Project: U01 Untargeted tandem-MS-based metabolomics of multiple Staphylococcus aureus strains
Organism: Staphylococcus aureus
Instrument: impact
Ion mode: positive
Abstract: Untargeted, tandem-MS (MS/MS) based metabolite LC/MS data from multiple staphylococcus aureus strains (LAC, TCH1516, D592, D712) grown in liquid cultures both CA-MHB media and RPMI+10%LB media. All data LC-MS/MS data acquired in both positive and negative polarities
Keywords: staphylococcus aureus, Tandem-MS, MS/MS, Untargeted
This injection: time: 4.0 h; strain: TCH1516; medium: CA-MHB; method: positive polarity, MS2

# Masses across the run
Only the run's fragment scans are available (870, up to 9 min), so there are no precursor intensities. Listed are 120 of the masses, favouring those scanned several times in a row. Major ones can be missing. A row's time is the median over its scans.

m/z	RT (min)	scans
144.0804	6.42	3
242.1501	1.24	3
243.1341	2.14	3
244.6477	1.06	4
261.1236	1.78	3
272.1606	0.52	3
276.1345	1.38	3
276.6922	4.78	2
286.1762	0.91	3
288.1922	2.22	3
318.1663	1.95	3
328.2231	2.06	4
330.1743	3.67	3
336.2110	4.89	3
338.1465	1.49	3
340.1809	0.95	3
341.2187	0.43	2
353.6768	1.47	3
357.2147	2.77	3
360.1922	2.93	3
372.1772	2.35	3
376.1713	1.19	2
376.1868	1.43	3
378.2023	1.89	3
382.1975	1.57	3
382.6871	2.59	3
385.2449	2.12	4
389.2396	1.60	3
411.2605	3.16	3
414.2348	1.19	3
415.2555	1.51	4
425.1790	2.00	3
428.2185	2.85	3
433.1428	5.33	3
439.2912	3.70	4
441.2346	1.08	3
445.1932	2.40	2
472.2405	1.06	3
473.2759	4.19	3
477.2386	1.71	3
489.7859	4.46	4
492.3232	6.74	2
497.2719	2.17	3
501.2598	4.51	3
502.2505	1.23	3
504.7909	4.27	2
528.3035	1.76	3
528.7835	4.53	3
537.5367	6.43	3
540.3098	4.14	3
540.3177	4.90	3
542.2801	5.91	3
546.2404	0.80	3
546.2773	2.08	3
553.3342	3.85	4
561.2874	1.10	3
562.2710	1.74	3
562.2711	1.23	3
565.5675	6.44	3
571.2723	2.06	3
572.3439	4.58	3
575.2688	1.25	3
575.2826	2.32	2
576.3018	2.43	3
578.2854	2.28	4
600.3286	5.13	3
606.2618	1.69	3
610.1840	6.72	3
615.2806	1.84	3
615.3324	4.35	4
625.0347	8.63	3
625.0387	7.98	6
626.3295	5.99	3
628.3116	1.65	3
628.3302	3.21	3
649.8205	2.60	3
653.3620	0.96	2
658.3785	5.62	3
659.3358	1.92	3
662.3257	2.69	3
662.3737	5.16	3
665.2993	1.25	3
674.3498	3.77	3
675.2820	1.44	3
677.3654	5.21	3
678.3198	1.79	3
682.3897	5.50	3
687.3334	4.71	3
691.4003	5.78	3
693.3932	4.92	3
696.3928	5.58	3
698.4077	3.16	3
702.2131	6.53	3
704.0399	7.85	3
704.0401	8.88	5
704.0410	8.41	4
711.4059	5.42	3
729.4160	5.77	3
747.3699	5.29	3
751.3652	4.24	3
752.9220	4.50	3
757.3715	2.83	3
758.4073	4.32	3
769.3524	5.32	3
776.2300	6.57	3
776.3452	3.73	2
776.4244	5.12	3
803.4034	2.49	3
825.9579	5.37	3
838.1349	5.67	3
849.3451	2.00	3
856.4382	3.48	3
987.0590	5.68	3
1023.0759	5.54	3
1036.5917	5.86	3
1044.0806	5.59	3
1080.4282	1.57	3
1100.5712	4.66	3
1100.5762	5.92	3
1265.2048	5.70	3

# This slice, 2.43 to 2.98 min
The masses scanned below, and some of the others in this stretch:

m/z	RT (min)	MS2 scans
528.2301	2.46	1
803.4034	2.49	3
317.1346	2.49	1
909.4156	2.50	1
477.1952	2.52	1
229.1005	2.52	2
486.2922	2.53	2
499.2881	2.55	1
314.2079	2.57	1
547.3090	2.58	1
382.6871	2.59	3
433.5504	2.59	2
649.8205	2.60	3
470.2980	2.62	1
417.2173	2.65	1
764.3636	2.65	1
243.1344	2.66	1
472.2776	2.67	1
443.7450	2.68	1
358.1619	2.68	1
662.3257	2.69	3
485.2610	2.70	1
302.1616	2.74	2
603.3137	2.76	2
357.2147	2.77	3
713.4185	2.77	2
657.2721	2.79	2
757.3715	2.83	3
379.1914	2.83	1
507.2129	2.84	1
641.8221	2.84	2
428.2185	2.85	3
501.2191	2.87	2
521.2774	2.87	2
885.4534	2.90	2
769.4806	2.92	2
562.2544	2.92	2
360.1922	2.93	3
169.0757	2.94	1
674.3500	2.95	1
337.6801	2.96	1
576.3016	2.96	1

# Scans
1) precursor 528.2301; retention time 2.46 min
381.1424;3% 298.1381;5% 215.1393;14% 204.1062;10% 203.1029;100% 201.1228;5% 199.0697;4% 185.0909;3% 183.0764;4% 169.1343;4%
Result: Tentative composition C22H34N5O10+.
Assigned peaks: 201.1228 C9H17N2O3+ | 203.1029 C8H15N2O4+ | 215.1393 C10H19N2O3+ | 298.1381 C13H20N3O5+

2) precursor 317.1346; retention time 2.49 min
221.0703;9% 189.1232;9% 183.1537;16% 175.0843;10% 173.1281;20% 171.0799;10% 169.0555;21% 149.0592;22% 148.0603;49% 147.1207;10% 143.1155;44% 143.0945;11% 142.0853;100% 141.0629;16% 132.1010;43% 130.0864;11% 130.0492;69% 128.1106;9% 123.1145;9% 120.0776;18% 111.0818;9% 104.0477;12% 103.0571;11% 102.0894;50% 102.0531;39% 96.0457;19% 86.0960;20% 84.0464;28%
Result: C13H21N2O7+; most likely C13H20N2O7 as [M+H]+. No structure assigned. Likely class: Carboxylic acids and derivatives. A better scan would help confirm this.
Assigned peaks: 86.0960 C5H12N+ | 130.0492 C5H8NO3+ (loss of C8H13NO4) | 130.0864 C6H12NO2+ (loss of C7H9NO5) | 132.1010 C6H14NO2+ (loss of C7H7NO5) | 142.0853 C7H12NO2+ (loss of C6H9NO5) | 148.0603 C5H10NO4+ (loss of C8H11NO3) | 149.0592 C9H9O2+ (loss of C4H12N2O5) | 171.0799 C12H11O+ | 173.1281 C8H17N2O2+ (loss of C5H4O5) | 189.1232 C8H17N2O3+ (loss of C5H4O4)

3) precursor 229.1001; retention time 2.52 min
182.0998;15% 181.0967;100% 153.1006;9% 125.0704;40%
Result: Tentatively cyclo(methionylpropyl), CSCCC1NC(=O)C2CCCN2C1=O or a related isomer (C10H16N2O2S, [M+H]+).
Assigned peaks: 125.0704 C6H9N2O+ (loss of C4H8OS) | 181.0967 C9H13N2O2+ (loss of CH4S)

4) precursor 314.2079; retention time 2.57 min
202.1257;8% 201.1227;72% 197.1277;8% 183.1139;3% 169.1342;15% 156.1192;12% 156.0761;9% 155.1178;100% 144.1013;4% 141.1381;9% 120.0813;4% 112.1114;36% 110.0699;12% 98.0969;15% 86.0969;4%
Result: C15H28N3O4+; most likely C15H27N3O4 as [M+H]+. No structure assigned. Likely class: Carboxylic acids and derivatives.
Assigned peaks: 86.0969 C5H12N+ | 98.0969 C6H12N+ | 110.0699 C5H8N3+ | 112.1114 C7H14N+ | 141.1381 C8H17N2+ (loss of C7H11NO4) | 155.1178 C8H15N2O+ (loss of C7H13NO3) | 156.0761 C6H10N3O2+ (loss of C9H18O2) | 169.1342 C9H17N2O+ (loss of C6H11NO3) | 197.1277 C10H17N2O2+ (loss of C5H11NO2) | 201.1227 C9H17N2O3+ (loss of C6H11NO)

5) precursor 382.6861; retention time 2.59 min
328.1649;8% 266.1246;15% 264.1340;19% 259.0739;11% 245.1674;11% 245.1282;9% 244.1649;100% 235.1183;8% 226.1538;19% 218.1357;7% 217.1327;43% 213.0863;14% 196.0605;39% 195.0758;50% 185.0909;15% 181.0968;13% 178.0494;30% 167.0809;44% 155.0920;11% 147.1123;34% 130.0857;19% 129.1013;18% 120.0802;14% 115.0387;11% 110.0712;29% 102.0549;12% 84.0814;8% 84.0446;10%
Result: Low-mass fragments fit 115.0387 C5H7O3+, 102.0549 C4H8NO2+, 84.0814 C5H10N+, 84.0446 C4H6NO+. Formula: undetermined. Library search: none.

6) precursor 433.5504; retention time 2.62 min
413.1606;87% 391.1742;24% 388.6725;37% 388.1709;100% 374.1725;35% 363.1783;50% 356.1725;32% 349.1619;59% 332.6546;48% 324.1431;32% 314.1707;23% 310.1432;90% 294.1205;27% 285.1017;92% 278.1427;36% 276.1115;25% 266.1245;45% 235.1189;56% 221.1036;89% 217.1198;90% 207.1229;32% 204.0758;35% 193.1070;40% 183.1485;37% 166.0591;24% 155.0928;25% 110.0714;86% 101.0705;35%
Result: Low-mass fragments fit 101.0705 C4H9N2O+. Formula: undetermined. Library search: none.

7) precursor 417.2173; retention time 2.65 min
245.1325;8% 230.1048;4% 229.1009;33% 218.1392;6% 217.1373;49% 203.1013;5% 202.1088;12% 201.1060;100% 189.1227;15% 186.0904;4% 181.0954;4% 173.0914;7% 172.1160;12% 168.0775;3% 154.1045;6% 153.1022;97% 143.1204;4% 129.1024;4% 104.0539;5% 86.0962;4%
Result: C18H33N4O5S+; most likely C18H32N4O5S as [M+H]+. No structure assigned. Likely class: Polypeptides.
Assigned peaks: 86.0962 C5H12N+ | 104.0539 C4H10NS+ | 153.1022 C8H13N2O+ | 172.1160 C9H18NS+ | 173.0914 C7H13N2O3+ | 186.0904 C12H12NO+ | 189.1227 C8H17N2O3+ | 201.1060 C9H17N2OS+ | 203.1013 C8H15N2O4+ | 217.1373 C10H21N2OS+ | 245.1325 C11H21N2O2S+ (loss of C7H12N2O3)
Structure candidates for C18H32N4O5S [M+H]+, most likely first: CSCCC(NC(=O)C1CCCN1)C(=O)NC(CC(C)C)C(=O)NCC(=O)O (in silico), p=0.12 | not listed, p=0.88

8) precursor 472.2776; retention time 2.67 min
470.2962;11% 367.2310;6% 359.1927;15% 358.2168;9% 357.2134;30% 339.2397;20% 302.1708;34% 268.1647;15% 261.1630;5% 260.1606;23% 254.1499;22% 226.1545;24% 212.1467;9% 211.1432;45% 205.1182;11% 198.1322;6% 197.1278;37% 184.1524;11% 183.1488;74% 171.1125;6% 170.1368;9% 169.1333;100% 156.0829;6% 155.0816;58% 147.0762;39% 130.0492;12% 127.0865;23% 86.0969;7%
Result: C21H38N5O7+; most likely C21H37N5O7 as [M+H]+. No structure assigned.
Assigned peaks: 86.0969 C5H12N+ | 127.0865 C6H11N2O+ | 130.0492 C5H8NO3+ | 147.0762 C5H11N2O3+ | 155.0816 C7H11N2O2+ | 169.1333 C9H17N2O+ | 171.1125 C8H15N2O2+ | 183.1488 C10H19N2O+ | 197.1278 C10H17N2O2+ | 205.1182 C8H17N2O4+ | 211.1432 C11H19N2O2+ | 226.1545 C11H20N3O2+ | 254.1499 C12H20N3O3+ | 260.1606 C11H22N3O4+ | 268.1647 C13H22N3O3+ | 302.1708 C13H24N3O5+ (loss of C8H14N2O2) | 357.2134 C16H29N4O5+ (loss of C5H9NO2) | 359.1927 C15H27N4O6+ (loss of C6H11NO)

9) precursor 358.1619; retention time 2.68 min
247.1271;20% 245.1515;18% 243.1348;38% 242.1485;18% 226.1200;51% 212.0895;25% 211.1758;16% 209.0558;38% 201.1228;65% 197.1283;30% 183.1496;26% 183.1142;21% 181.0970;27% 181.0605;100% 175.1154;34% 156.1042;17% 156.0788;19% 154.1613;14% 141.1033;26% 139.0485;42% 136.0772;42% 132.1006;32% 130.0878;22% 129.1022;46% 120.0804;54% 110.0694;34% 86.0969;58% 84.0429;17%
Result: Tentative composition C15H24N3O7+. A better scan would help confirm this.
Assigned peaks: 86.0969 C5H12N+ | 120.0804 C8H10N+ | 129.1022 C6H13N2O+ | 132.1006 C6H14NO2+ | 141.1033 C7H13N2O+ | 181.0605 C8H9N2O3+ (loss of C7H15NO4) | 181.0970 C9H13N2O2+ (loss of C6H11NO5) | 183.1142 C9H15N2O2+ (loss of C6H9NO5) | 183.1496 C10H19N2O+ (loss of C5H5NO6) | 197.1283 C10H17N2O2+ (loss of C5H7NO5) | 201.1228 C9H17N2O3+ (loss of C6H7NO4) | 209.0558 C9H9N2O4+ (loss of C6H15NO3) | 242.1485 C11H20N3O3+ (loss of C4H4O4) | 243.1348 C11H19N2O4+ (loss of C4H5NO3) | 247.1271 C10H19N2O5+ (loss of C5H5NO2)

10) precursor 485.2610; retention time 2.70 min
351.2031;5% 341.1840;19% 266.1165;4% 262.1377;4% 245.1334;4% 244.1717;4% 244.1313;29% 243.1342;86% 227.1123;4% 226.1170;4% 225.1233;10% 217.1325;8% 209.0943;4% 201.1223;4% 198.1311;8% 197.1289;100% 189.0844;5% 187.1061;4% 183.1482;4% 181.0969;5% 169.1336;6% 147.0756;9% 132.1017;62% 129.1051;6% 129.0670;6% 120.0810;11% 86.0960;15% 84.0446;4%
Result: Ion formula C22H37N4O8+; adduct and structure open. A better scan would help confirm this.
Assigned peaks: 84.0446 C4H6NO+ | 86.0960 C5H12N+ | 120.0810 C8H10N+ | 129.0670 C5H9N2O2+ | 132.1017 C6H14NO2+ | 147.0756 C5H11N2O3+ | 169.1336 C9H17N2O+ | 181.0969 C9H13N2O2+ | 183.1482 C10H19N2O+ | 187.1061 C8H15N2O3+ | 197.1289 C10H17N2O2+ | 217.1325 C13H17N2O+ | 225.1233 C11H17N2O3+ | 243.1342 C11H19N2O4+

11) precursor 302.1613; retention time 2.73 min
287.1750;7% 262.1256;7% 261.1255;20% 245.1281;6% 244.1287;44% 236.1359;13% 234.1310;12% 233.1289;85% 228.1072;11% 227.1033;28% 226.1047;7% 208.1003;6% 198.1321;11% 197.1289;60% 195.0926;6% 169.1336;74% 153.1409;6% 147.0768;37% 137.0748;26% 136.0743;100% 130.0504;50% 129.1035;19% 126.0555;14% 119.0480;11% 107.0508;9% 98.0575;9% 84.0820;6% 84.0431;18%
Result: Low-mass fragments fit 129.1035 C6H13N2O+, 84.0820 C5H10N+. Formula: undetermined. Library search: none.

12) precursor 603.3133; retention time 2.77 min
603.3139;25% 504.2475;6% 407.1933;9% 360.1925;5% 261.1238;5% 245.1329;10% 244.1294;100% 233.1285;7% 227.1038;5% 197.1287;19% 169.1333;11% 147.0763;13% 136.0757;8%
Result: Likely CC(C)C(N)C(=O)N1CCCC1C(=O)NC(Cc1ccc(O)cc1)C(=O)N1CCCC1C(=O)NC(CCC(N)=O)C(=O)O or a close isomer (C29H42N6O8, [M+H]+). Likely class: Polypeptides.
Assigned peaks: 136.0757 C8H10NO+ | 147.0763 C5H11N2O3+ | 169.1333 C9H17N2O+ | 197.1287 C10H17N2O2+ | 233.1285 C13H17N2O2+ | 244.1294 C10H18N3O4+ | 261.1238 C14H17N2O3+ | 603.3139 precursor

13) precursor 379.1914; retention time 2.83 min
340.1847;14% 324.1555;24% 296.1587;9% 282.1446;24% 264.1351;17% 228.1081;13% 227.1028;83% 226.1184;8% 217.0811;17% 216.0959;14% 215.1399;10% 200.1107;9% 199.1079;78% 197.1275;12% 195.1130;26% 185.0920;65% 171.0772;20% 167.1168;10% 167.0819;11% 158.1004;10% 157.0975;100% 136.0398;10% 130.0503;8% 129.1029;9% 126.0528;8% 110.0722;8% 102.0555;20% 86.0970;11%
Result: Tentative composition C16H28N4NaO5+. Another ion of the same compound would help confirm this.
Assigned peaks: 86.0970 C5H12N+ | 102.0555 C4H8NO2+ | 110.0722 C5H8N3+ | 126.0528 C4H9NNaO2+ | 129.1029 C6H13N2O+ | 130.0503 C5H8NO3+ | 136.0398 C7H6NO2+ | 167.1168 C9H15N2O+ | 264.1351 C13H18N3O3+

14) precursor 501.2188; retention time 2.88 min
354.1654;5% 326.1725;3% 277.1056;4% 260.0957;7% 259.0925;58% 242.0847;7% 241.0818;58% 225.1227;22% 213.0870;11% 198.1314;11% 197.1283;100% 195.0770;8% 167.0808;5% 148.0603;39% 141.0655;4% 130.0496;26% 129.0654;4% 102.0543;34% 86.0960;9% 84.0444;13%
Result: C21H33N4O10+; most likely C21H32N4O10 as [M+H]+. No structure assigned. Likely class: Polypeptides.
Assigned peaks: 84.0444 C4H6NO+ | 86.0960 C5H12N+ | 102.0543 C4H8NO2+ | 129.0654 C5H9N2O2+ | 130.0496 C5H8NO3+ | 148.0603 C5H10NO4+ | 167.0808 C8H11N2O2+ | 195.0770 C9H11N2O3+ | 197.1283 C10H17N2O2+ | 213.0870 C9H13N2O4+ | 225.1227 C11H17N2O3+ | 241.0818 C10H13N2O5+ | 259.0925 C10H15N2O6+ | 354.1654 C16H24N3O6+ (loss of C5H9NO4)
Structure candidates for C21H32N4O10 [M+H]+, most likely first: CC(C)CC(NC(=O)C1CCC(=O)N1)C(=O)NC(CCC(=O)O)C(=O)NC(CCC(=O)O)C(=O)O (in silico), p=0.08 | CCC(C)C(NC(=O)C1CCC(=O)N1)C(=O)NC(CCC(=O)O)C(=O)NC(CCC(=O)O)C(=O)O (in silico), p=0.07 | not listed, p=0.85

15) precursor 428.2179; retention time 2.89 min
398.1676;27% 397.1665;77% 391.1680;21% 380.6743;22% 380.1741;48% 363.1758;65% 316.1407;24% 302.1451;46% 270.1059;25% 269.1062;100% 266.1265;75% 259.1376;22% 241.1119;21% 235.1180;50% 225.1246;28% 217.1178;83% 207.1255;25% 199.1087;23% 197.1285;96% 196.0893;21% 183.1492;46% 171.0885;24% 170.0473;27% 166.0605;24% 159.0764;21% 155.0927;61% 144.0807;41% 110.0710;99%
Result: Low-mass fragments fit 144.0807 C10H10N+. Tentative formulas, best first: C23H30N3O5+, score 0.38. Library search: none.

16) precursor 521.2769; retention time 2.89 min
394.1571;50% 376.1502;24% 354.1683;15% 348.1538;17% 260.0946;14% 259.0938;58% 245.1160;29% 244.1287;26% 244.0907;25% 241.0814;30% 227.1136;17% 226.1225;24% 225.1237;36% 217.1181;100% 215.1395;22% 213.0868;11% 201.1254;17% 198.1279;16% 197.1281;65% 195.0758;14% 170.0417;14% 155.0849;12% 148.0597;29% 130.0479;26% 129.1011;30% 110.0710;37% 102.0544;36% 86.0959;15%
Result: Low-mass fragments fit 102.0544 C4H8NO2+, 86.0959 C5H12N+. Often a marker: 86.0959 (leucine or isoleucine immonium); isomers are possible. Formula: undetermined. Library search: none.

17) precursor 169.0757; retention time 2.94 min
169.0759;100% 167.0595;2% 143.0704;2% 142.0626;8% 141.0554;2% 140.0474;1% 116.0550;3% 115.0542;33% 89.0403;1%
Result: Tentative composition C11H9N2+. The call may need more than this one scan.
Assigned peaks: 115.0542 C9H7+ (loss of C2H2N2) | 169.0759 precursor
Structure candidates for C11H8N2 [M+H]+, most likely first: Norharman, c1ccc2c(c1)[nH]c1cnccc12, p=0.34 | not listed, p=0.66

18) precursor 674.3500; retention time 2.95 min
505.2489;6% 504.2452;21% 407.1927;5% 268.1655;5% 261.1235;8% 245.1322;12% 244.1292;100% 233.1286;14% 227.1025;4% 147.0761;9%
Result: Tentatively CC(N)C(=O)NC(C(=O)N1CCCC1C(=O)NC(Cc1ccc(O)cc1)C(=O)N1CCCC1C(=O)NC(CCC(N)=O)C(=O)O)C(C)C or a related isomer (C32H47N7O9, [M+H]+).
Assigned peaks: 147.0761 C5H11N2O3+ | 233.1286 C13H17N2O2+ | 261.1235 C14H17N2O3+ | 268.1655 C13H22N3O3+

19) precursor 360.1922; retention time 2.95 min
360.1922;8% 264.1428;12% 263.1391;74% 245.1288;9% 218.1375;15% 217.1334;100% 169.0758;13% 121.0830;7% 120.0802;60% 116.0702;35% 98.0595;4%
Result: Tentatively Pro-Phe-Pro, O=C(NC(Cc1ccccc1)C(=O)N1CCCC1C(=O)O)C1CCCN1 or a related isomer (C19H25N3O4, [M+H]+). Likely class: Polypeptides.
Assigned peaks: 116.0702 C5H10NO2+ | 120.0802 C8H10N+ | 169.0758 C11H9N2+ (loss of C8H17NO4) | 217.1334 C13H17N2O+ (loss of C6H9NO3) | 245.1288 C14H17N2O2+ (loss of C5H9NO2) | 263.1391 C14H19N2O3+ (loss of C5H7NO) | 360.1922 precursor

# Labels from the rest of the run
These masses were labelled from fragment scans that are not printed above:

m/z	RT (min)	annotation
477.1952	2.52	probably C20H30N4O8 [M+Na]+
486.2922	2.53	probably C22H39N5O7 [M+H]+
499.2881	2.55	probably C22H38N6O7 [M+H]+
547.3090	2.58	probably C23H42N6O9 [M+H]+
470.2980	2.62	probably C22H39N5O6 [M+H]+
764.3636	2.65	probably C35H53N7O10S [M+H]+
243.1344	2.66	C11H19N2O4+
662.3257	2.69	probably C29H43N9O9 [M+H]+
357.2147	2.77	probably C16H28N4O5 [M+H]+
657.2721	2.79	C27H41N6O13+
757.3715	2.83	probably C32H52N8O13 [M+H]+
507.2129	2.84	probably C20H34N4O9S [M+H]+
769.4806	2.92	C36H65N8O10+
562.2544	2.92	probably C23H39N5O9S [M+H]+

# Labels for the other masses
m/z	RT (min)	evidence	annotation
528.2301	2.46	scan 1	tentatively C22H34N5O10+
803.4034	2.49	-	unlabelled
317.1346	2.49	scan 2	probably C13H20N2O7 [M+H]+
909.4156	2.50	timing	probably [2M+H]+ of the molecule that gives 477.1952 (C20H30N4O8)
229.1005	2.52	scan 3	tentatively cyclo(methionylpropyl) or an isomer, C10H16N2O2S [M+H]+
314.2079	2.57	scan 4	probably C15H27N3O4 [M+H]+
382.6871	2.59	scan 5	unlabelled
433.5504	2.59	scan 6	unlabelled
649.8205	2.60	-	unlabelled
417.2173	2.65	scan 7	probably C18H32N4O5S [M+H]+
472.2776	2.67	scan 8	probably C21H37N5O7 [M+H]+
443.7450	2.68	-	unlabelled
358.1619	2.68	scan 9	tentatively C15H24N3O7+
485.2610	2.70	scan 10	probably C22H37N4O8+
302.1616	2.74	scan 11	unlabelled
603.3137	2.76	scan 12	likely CC(C)C(N)C(=O)N1CCCC1C(=O)NC(Cc1ccc(O)cc1)C(=O)N1CCCC1C(=O)NC(CCC(N)=O)C(=O)O or an isomer, C29H42N6O8 [M+H]+
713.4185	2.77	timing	probably [2M+H]+ of the molecule that gives 357.2147 (C16H28N4O5)
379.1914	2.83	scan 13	tentatively C16H28N4NaO5+
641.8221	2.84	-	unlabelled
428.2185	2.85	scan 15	unlabelled
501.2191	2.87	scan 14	probably C21H32N4O10 [M+H]+
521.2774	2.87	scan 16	unlabelled
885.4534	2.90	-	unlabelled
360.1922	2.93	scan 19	tentatively Pro-Phe-Pro or an isomer, C19H25N3O4 [M+H]+
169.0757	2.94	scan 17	tentatively C11H9N2+
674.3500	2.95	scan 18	tentatively CC(N)C(=O)NC(C(=O)N1CCCC1C(=O)NC(Cc1ccc(O)cc1)C(=O)N1CCCC1C(=O)NC(CCC(N)=O)C(=O)O)C(C)C or an isomer, C32H47N7O9 [M+H]+
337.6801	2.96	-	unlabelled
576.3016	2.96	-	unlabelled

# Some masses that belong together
- At 2.52 min, 2 masses probably come from one molecule, C20H30N4O8: 477.1952 [M+Na]+ and 909.4156 [2M+H]+.
- At 2.77 min, 2 masses probably come from one molecule, C16H28N4O5: 357.2147 [M+H]+ and 713.4185 [2M+H]+.